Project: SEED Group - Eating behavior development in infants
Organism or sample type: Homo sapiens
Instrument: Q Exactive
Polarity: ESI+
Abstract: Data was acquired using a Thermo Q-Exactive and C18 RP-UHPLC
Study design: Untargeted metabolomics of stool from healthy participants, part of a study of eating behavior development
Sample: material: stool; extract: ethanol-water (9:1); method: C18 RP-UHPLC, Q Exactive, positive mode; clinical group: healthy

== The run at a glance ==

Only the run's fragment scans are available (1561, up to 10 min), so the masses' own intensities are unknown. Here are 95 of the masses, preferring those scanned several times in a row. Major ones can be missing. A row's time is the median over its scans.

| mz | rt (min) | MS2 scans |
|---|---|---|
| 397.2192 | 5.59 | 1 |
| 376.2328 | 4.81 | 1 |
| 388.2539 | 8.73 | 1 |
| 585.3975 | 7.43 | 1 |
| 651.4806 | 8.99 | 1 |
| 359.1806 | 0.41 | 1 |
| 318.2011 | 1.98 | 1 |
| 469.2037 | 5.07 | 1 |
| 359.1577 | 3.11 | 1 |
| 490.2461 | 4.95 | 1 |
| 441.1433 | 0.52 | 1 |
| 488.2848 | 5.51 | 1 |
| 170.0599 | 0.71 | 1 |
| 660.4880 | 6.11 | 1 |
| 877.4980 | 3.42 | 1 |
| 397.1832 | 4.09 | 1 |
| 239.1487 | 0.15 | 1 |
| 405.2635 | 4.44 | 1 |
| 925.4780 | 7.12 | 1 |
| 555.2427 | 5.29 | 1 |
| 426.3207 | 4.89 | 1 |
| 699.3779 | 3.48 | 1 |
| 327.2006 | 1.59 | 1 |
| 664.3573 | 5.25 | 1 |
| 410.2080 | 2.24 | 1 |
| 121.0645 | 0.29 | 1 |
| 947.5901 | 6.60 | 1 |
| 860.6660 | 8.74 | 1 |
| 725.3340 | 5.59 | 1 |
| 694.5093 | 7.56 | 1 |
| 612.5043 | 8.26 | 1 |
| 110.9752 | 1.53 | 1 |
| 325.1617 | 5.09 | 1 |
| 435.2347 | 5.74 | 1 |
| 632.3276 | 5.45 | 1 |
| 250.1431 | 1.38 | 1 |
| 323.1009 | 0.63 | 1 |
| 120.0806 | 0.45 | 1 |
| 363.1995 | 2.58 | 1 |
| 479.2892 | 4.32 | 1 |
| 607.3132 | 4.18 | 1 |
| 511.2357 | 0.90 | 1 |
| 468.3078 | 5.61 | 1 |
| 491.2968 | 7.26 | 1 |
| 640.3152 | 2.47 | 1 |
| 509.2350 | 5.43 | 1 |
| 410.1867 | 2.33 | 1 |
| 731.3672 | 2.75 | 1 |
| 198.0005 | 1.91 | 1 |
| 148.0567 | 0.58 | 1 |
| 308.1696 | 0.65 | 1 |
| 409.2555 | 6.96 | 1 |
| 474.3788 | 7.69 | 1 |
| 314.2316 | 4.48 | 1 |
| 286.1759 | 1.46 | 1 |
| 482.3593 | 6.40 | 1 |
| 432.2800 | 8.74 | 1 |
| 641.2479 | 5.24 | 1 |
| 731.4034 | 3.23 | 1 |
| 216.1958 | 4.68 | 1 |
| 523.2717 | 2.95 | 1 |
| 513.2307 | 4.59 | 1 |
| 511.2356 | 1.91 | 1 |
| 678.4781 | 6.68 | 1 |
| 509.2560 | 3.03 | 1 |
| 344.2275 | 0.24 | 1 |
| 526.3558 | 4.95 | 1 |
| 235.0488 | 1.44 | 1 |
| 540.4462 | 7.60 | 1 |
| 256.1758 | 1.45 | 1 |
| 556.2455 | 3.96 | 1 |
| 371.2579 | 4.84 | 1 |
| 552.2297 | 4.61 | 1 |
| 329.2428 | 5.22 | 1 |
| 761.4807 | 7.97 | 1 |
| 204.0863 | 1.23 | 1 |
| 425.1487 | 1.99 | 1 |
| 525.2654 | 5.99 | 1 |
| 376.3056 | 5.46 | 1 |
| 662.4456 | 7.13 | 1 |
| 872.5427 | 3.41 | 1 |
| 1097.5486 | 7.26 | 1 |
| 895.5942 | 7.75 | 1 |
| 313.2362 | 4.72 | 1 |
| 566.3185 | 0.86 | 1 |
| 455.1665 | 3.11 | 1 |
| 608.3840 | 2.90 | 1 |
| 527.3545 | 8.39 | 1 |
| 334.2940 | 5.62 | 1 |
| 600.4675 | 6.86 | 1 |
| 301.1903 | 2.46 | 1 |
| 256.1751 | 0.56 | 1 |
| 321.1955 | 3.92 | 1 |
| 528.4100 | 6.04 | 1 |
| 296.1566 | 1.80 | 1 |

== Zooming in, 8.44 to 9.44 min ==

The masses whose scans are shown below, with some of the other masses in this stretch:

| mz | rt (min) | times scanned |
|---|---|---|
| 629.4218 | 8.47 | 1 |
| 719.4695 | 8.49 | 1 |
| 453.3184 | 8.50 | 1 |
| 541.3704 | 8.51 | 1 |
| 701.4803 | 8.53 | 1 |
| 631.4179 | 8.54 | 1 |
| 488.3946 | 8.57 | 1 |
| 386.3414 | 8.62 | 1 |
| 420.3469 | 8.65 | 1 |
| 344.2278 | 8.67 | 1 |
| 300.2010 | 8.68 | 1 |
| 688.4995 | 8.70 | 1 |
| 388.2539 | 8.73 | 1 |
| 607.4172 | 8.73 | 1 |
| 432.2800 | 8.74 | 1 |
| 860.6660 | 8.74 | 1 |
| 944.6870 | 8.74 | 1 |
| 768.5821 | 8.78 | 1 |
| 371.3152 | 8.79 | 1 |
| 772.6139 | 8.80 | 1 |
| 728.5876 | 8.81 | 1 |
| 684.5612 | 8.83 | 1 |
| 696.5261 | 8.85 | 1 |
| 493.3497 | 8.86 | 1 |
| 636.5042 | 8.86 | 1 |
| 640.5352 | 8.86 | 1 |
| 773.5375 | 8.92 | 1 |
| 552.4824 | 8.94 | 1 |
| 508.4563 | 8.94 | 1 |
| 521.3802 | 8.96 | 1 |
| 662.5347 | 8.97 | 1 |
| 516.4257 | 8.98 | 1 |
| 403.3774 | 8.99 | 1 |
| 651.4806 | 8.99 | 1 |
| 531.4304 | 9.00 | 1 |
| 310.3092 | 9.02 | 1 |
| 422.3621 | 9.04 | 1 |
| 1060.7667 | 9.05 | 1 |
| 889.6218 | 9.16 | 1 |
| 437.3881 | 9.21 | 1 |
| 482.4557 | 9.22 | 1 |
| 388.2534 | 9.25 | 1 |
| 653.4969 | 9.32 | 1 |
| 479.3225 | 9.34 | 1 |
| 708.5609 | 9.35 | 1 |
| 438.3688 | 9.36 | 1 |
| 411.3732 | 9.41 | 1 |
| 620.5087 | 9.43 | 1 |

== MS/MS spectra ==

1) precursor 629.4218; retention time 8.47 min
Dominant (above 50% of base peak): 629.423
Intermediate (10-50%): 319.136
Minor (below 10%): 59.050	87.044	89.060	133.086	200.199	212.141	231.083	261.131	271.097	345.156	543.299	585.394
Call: [M+Na]+ of C32H62O10; a weak lead is CCCCCCCCCCCCCCCCCC(=O)OCCOCCOCCOCCOCCOCCOCC(=O)O or something close to it.
Annotated peaks:
- 629.423 C32H62NaO10+ precursor
- 319.136 C12H24NaO8+
- 261.131 C10H22NaO6+
- 231.083 C8H16NaO6+
- 89.060 C4H9O2+
- 87.044 C4H7O2+
- 59.050 C3H7O+

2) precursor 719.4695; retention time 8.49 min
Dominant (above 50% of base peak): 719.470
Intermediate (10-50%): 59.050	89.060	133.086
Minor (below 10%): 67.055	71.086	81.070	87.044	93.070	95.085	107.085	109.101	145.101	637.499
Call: Small ions: 145.101 C11H13+, 109.101 C8H13+, 107.085 C8H11+, 95.085 C7H11+, 93.070 C7H9+, 89.060 C4H9O2+, 87.044 C4H7O2+, 81.070 C6H9+, 71.086 C5H11+, 67.055 C5H7+, 59.050 C3H7O+. Formula: undetermined. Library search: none.

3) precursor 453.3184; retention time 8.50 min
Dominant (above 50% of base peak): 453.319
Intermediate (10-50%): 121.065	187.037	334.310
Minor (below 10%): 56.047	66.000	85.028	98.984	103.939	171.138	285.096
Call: [M+Na]+ of C24H46O6; a weak lead is 2-[2-(2-octadecanoyloxyethoxy)ethoxy]acetic acid, CCCCCCCCCCCCCCCCCC(=O)OCCOCCOCC(=O)O or something close to it. This ion alone may not settle the call.
Annotated peaks:
- 453.319 C24H46NaO6+ precursor
- 171.138 C10H19O2+
- 121.065 C8H9O+
- 85.028 C4H5O2+

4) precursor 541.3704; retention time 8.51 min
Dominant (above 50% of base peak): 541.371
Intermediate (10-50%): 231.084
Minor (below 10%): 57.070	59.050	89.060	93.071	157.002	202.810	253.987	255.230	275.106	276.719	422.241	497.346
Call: [M+Na]+ of C28H54O8; probably CCCCCCCCCCCCCCCCCC(=O)OCCOCCOCCOCCOCC(=O)O or a near isomer. Class: Carboxylic acids and derivatives. A better scan would help confirm this.
Annotated peaks:
- 541.371 C28H54NaO8+ precursor
- 231.084 C8H16NaO6+
- 93.071 C7H9+
- 59.050 C3H7O+
- 57.070 C4H9+

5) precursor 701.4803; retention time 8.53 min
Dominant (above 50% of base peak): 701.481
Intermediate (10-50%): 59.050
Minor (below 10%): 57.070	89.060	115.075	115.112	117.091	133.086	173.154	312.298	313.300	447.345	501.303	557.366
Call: Ion formula probably C36H70NaO11+. This ion alone may not settle the call.
Annotated peaks:
- 701.481 C36H70NaO11+ precursor
- 557.366 C28H54NaO9+
- 501.303 C24H46NaO9+
- 447.345 C26H48NaO4+
- 173.154 C10H21O2+
- 117.091 C6H13O2+
- 115.112 C7H15O+
- 115.075 C6H11O2+
- 89.060 C4H9O2+
- 59.050 C3H7O+
- 57.070 C4H9+

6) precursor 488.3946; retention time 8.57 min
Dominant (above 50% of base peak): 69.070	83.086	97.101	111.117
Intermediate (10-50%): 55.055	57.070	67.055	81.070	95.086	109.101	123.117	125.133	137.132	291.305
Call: C27H54NO6+; most likely C27H50O6 as [M+NH4]+. No structure assigned.
Annotated peaks:
- 291.305 C21H39+
- 137.132 C10H17+
- 125.133 C9H17+
- 123.117 C9H15+
- 111.117 C8H15+
- 109.101 C8H13+
- 97.101 C7H13+
- 95.086 C7H11+
- 83.086 C6H11+
- 81.070 C6H9+
- 69.070 C5H9+
- 67.055 C5H7+
- 57.070 C4H9+
- 55.055 C4H7+

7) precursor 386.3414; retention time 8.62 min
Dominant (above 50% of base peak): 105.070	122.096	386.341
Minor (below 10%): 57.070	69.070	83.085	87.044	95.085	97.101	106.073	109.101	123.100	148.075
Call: A weak lead: FA 18:1 amide of phenethylamine, C26H43NO, [M+H]+.
Annotated peaks:
- 386.341 C26H44NO+ precursor
- 148.075 C9H10NO+
- 122.096 C8H12N+
- 105.070 C8H9+
- 83.085 C6H11+
- 69.070 C5H9+

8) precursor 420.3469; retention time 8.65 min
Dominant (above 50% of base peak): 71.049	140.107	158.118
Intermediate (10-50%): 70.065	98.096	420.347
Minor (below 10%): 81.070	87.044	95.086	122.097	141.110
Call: The ion is C26H46NO3+.
Annotated peaks:
- 420.347 C26H46NO3+ precursor
- 158.118 C8H16NO2+
- 140.107 C8H14NO+
- 122.097 C8H12N+
- 98.096 C6H12N+
- 81.070 C6H9+
- 71.049 C4H7O+
- 70.065 C4H8N+

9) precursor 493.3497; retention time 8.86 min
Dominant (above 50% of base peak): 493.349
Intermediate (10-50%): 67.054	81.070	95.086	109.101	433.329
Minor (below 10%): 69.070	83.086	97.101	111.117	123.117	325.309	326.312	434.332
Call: C27H50NaO6+; most likely C27H50O6 as [M+Na]+. No structure assigned.
Annotated peaks:
- 493.349 C27H50NaO6+ precursor
- 433.329 C25H46NaO4+ loss of C2H4O2
- 325.309 C21H41O2+
- 123.117 C9H15+
- 111.117 C8H15+
- 109.101 C8H13+
- 97.101 C7H13+
- 95.086 C7H11+
- 83.086 C6H11+
- 81.070 C6H9+
- 69.070 C5H9+
- 67.054 C5H7+

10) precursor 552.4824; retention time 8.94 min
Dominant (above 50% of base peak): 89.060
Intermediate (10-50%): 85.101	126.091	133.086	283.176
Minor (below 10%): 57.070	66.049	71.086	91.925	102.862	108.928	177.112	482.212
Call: The ion is C30H66NO7+. Class: Organooxygen compounds.
Annotated peaks:
- 283.176 C12H27O7+
- 85.101 C6H13+
- 71.086 C5H11+
- 57.070 C4H9+

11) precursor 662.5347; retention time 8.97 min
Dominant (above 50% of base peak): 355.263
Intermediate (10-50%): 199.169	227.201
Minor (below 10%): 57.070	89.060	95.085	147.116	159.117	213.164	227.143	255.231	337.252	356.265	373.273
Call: Ion formula probably C40H72NO6+.
Annotated peaks:
- 373.273 C24H37O3+
- 355.263 C24H35O2+
- 337.252 C24H33O+
- 227.201 C14H27O2+
- 213.164 C16H21+
- 199.169 C12H23O2+
- 159.117 C12H15+
- 147.116 C11H15+
- 57.070 C4H9+

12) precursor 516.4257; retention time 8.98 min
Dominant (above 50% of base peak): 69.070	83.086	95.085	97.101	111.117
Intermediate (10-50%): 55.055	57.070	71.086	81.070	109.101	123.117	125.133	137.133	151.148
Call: C29H58NO6+; most likely C29H54O6 as [M+NH4]+. No structure assigned.
Annotated peaks:
- 151.148 C11H19+
- 137.133 C10H17+
- 125.133 C9H17+
- 123.117 C9H15+
- 111.117 C8H15+
- 109.101 C8H13+
- 97.101 C7H13+
- 95.085 C7H11+
- 83.086 C6H11+
- 81.070 C6H9+
- 71.086 C5H11+
- 69.070 C5H9+
- 57.070 C4H9+
- 55.055 C4H7+

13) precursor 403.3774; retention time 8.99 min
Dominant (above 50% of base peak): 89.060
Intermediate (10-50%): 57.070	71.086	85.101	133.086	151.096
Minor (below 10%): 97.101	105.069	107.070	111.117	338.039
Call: [M+H]+ of C24H50O4; probably 2-[2-(2-octadecoxyethoxy)ethoxy]ethanol, CCCCCCCCCCCCCCCCCCOCCOCCOCCO or a near isomer. Class: Organooxygen compounds.
Annotated peaks:
- 151.096 C6H15O4+
- 107.070 C4H11O3+
- 85.101 C6H13+
- 71.086 C5H11+
- 57.070 C4H9+

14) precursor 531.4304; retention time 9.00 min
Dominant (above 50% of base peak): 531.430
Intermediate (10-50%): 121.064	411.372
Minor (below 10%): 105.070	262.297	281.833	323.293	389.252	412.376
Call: Ion formula probably C36H55N2O+.
Annotated peaks:
- 531.430 C36H55N2O+ precursor
- 411.372 C28H47N2+
- 121.064 C8H9O+
- 105.070 C8H9+

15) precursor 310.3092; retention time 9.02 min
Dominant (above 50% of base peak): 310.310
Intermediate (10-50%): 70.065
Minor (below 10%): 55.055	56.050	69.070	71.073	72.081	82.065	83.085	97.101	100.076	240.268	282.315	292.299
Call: Ion formula probably C20H40NO+.
Annotated peaks:
- 310.310 C20H40NO+ precursor
- 292.299 C20H38N+ loss of H2O
- 282.315 C19H40N+ loss of CO
- 240.268 C16H34N+ loss of C4H6O
- 100.076 C5H10NO+
- 97.101 C7H13+
- 83.085 C6H11+
- 82.065 C5H8N+
- 72.081 C4H10N+
- 70.065 C4H8N+
- 69.070 C5H9+
- 56.050 C3H6N+
- 55.055 C4H7+

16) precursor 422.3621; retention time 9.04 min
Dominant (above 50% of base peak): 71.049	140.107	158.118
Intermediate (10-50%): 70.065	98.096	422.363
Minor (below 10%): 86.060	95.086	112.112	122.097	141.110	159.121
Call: Ion formula probably C26H48NO3+.
Annotated peaks:
- 422.363 C26H48NO3+ precursor
- 158.118 C8H16NO2+
- 140.107 C8H14NO+
- 98.096 C6H12N+
- 71.049 C4H7O+
- 70.065 C4H8N+

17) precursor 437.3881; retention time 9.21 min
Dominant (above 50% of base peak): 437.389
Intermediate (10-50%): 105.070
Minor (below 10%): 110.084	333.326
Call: The ion is C30H49N2+.
Structure candidates for C30H48N2 [M+H]+, most likely first:
- Cc1cccc(C(CC(C)(C)Cc2ccc(C(CC(C)(C)C)N(C)C)c(C)c2)N(C)C)c1 (0.06)
- CCNC(CC(C)(C)Cc1ccc(C(CC(C)(C)C)NCC)c(C)c1)c1cccc(C)c1 (0.04)
- none of these (0.90)
Annotated peaks:
- 437.389 C30H49N2+ precursor
- 333.326 C22H41N2+
- 105.070 C8H9+

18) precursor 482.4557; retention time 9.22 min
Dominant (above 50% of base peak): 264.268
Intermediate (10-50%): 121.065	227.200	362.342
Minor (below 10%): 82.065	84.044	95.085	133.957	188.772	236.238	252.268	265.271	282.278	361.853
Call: Fragments are those of a ceramide. Mass fits Cer 18:1;O2/12:0, C30H59NO3, as [M+H]+.
Annotated peaks:
- 282.278 C18H36NO+
- 264.268 C18H34N+
- 252.268 C17H34N+
- 236.238 C16H30N+
- 227.200 C14H27O2+
- 121.065 C8H9O+

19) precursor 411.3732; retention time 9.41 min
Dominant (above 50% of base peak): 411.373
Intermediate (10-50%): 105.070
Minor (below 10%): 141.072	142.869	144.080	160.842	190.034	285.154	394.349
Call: Ion formula probably C28H47N2+.
Annotated peaks:
- 411.373 C28H47N2+ precursor
- 144.080 C10H10N+
- 105.070 C8H9+

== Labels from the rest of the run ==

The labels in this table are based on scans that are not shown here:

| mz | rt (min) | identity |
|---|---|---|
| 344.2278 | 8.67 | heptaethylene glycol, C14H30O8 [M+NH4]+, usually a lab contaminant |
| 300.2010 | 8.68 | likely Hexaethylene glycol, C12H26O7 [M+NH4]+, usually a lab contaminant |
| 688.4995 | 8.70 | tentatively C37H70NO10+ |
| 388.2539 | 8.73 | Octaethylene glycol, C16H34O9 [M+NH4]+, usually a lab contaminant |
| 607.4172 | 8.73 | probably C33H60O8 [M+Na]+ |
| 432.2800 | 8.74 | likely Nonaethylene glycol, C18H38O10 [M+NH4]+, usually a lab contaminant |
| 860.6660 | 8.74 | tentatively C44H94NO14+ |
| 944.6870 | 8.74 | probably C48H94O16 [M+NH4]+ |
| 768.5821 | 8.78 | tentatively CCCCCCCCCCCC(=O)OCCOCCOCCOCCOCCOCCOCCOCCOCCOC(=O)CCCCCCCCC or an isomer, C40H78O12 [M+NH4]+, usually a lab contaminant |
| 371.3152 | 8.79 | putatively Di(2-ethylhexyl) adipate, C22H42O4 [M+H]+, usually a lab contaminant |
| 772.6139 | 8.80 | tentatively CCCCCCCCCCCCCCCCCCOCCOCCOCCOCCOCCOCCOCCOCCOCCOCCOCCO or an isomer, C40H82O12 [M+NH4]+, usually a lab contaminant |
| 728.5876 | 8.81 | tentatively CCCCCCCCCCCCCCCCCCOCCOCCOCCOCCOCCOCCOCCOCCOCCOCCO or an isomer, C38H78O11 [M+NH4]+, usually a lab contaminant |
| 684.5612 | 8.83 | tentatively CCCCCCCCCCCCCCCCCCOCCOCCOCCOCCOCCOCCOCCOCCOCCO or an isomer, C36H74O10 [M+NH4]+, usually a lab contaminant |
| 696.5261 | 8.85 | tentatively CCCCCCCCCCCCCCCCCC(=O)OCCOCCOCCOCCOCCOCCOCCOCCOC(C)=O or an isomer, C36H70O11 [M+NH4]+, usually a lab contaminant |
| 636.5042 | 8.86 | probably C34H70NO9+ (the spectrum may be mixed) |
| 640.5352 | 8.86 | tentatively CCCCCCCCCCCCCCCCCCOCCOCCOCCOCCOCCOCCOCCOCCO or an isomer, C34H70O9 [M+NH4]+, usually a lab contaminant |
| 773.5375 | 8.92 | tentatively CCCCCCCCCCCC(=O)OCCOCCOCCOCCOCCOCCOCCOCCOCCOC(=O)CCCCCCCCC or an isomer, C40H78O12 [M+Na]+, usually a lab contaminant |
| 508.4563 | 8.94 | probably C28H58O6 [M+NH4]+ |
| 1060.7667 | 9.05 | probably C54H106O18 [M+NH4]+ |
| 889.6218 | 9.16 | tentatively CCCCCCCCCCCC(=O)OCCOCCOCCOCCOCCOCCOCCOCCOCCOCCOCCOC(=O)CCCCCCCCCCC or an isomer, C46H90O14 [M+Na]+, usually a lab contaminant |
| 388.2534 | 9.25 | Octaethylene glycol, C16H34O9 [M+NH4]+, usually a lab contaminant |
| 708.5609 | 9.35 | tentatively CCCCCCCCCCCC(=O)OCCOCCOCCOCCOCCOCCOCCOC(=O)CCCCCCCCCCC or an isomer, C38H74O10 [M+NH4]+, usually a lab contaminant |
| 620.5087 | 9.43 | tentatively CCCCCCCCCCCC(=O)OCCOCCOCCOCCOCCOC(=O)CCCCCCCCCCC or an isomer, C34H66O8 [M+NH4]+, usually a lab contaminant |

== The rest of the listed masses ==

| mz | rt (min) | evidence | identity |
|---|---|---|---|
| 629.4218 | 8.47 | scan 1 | tentatively CCCCCCCCCCCCCCCCCC(=O)OCCOCCOCCOCCOCCOCCOCC(=O)O or an isomer, C32H62O10 [M+Na]+, usually a lab contaminant |
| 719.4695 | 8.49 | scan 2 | no label |
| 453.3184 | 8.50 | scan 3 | tentatively 2-[2-(2-octadecanoyloxyethoxy)ethoxy]acetic acid or an isomer, C24H46O6 [M+Na]+, usually a lab contaminant |
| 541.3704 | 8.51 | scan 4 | likely CCCCCCCCCCCCCCCCCC(=O)OCCOCCOCCOCCOCC(=O)O or an isomer, C28H54O8 [M+Na]+, usually a lab contaminant |
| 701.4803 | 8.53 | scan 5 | tentatively C36H70NaO11+ |
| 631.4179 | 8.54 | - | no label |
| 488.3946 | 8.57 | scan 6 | probably C27H50O6 [M+NH4]+ |
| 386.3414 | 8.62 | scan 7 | tentatively FA 18:1 amide of phenethylamine, C26H43NO [M+H]+ |
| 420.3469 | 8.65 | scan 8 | C26H46NO3+ |
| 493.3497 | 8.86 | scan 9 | probably C27H50O6 [M+Na]+ |
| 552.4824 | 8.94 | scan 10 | C30H66NO7+ |
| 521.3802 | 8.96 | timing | probably [M+Na]+ of the molecule that gives 516.4257 (C29H54O6) |
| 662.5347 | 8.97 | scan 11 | tentatively C40H72NO6+ |
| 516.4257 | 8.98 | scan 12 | probably C29H54O6 [M+NH4]+ |
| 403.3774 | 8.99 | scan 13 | likely 2-[2-(2-octadecoxyethoxy)ethoxy]ethanol or an isomer, C24H50O4 [M+H]+, usually a lab contaminant |
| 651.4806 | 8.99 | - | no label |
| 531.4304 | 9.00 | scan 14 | tentatively C36H55N2O+ |
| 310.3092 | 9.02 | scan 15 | tentatively C20H40NO+ |
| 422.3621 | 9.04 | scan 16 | tentatively C26H48NO3+ |
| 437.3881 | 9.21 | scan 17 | C30H49N2+ |
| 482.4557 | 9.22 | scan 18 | Cer 18:1;O2/12:0, C30H59NO3 [M+H]+ |
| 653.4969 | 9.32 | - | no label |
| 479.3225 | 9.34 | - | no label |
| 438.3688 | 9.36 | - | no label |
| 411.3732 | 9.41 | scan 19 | tentatively C28H47N2+ |

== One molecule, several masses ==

- At 8.98 min, 2 masses probably come from one molecule, C29H54O6: 516.4257 [M+NH4]+ and 521.3802 [M+Na]+.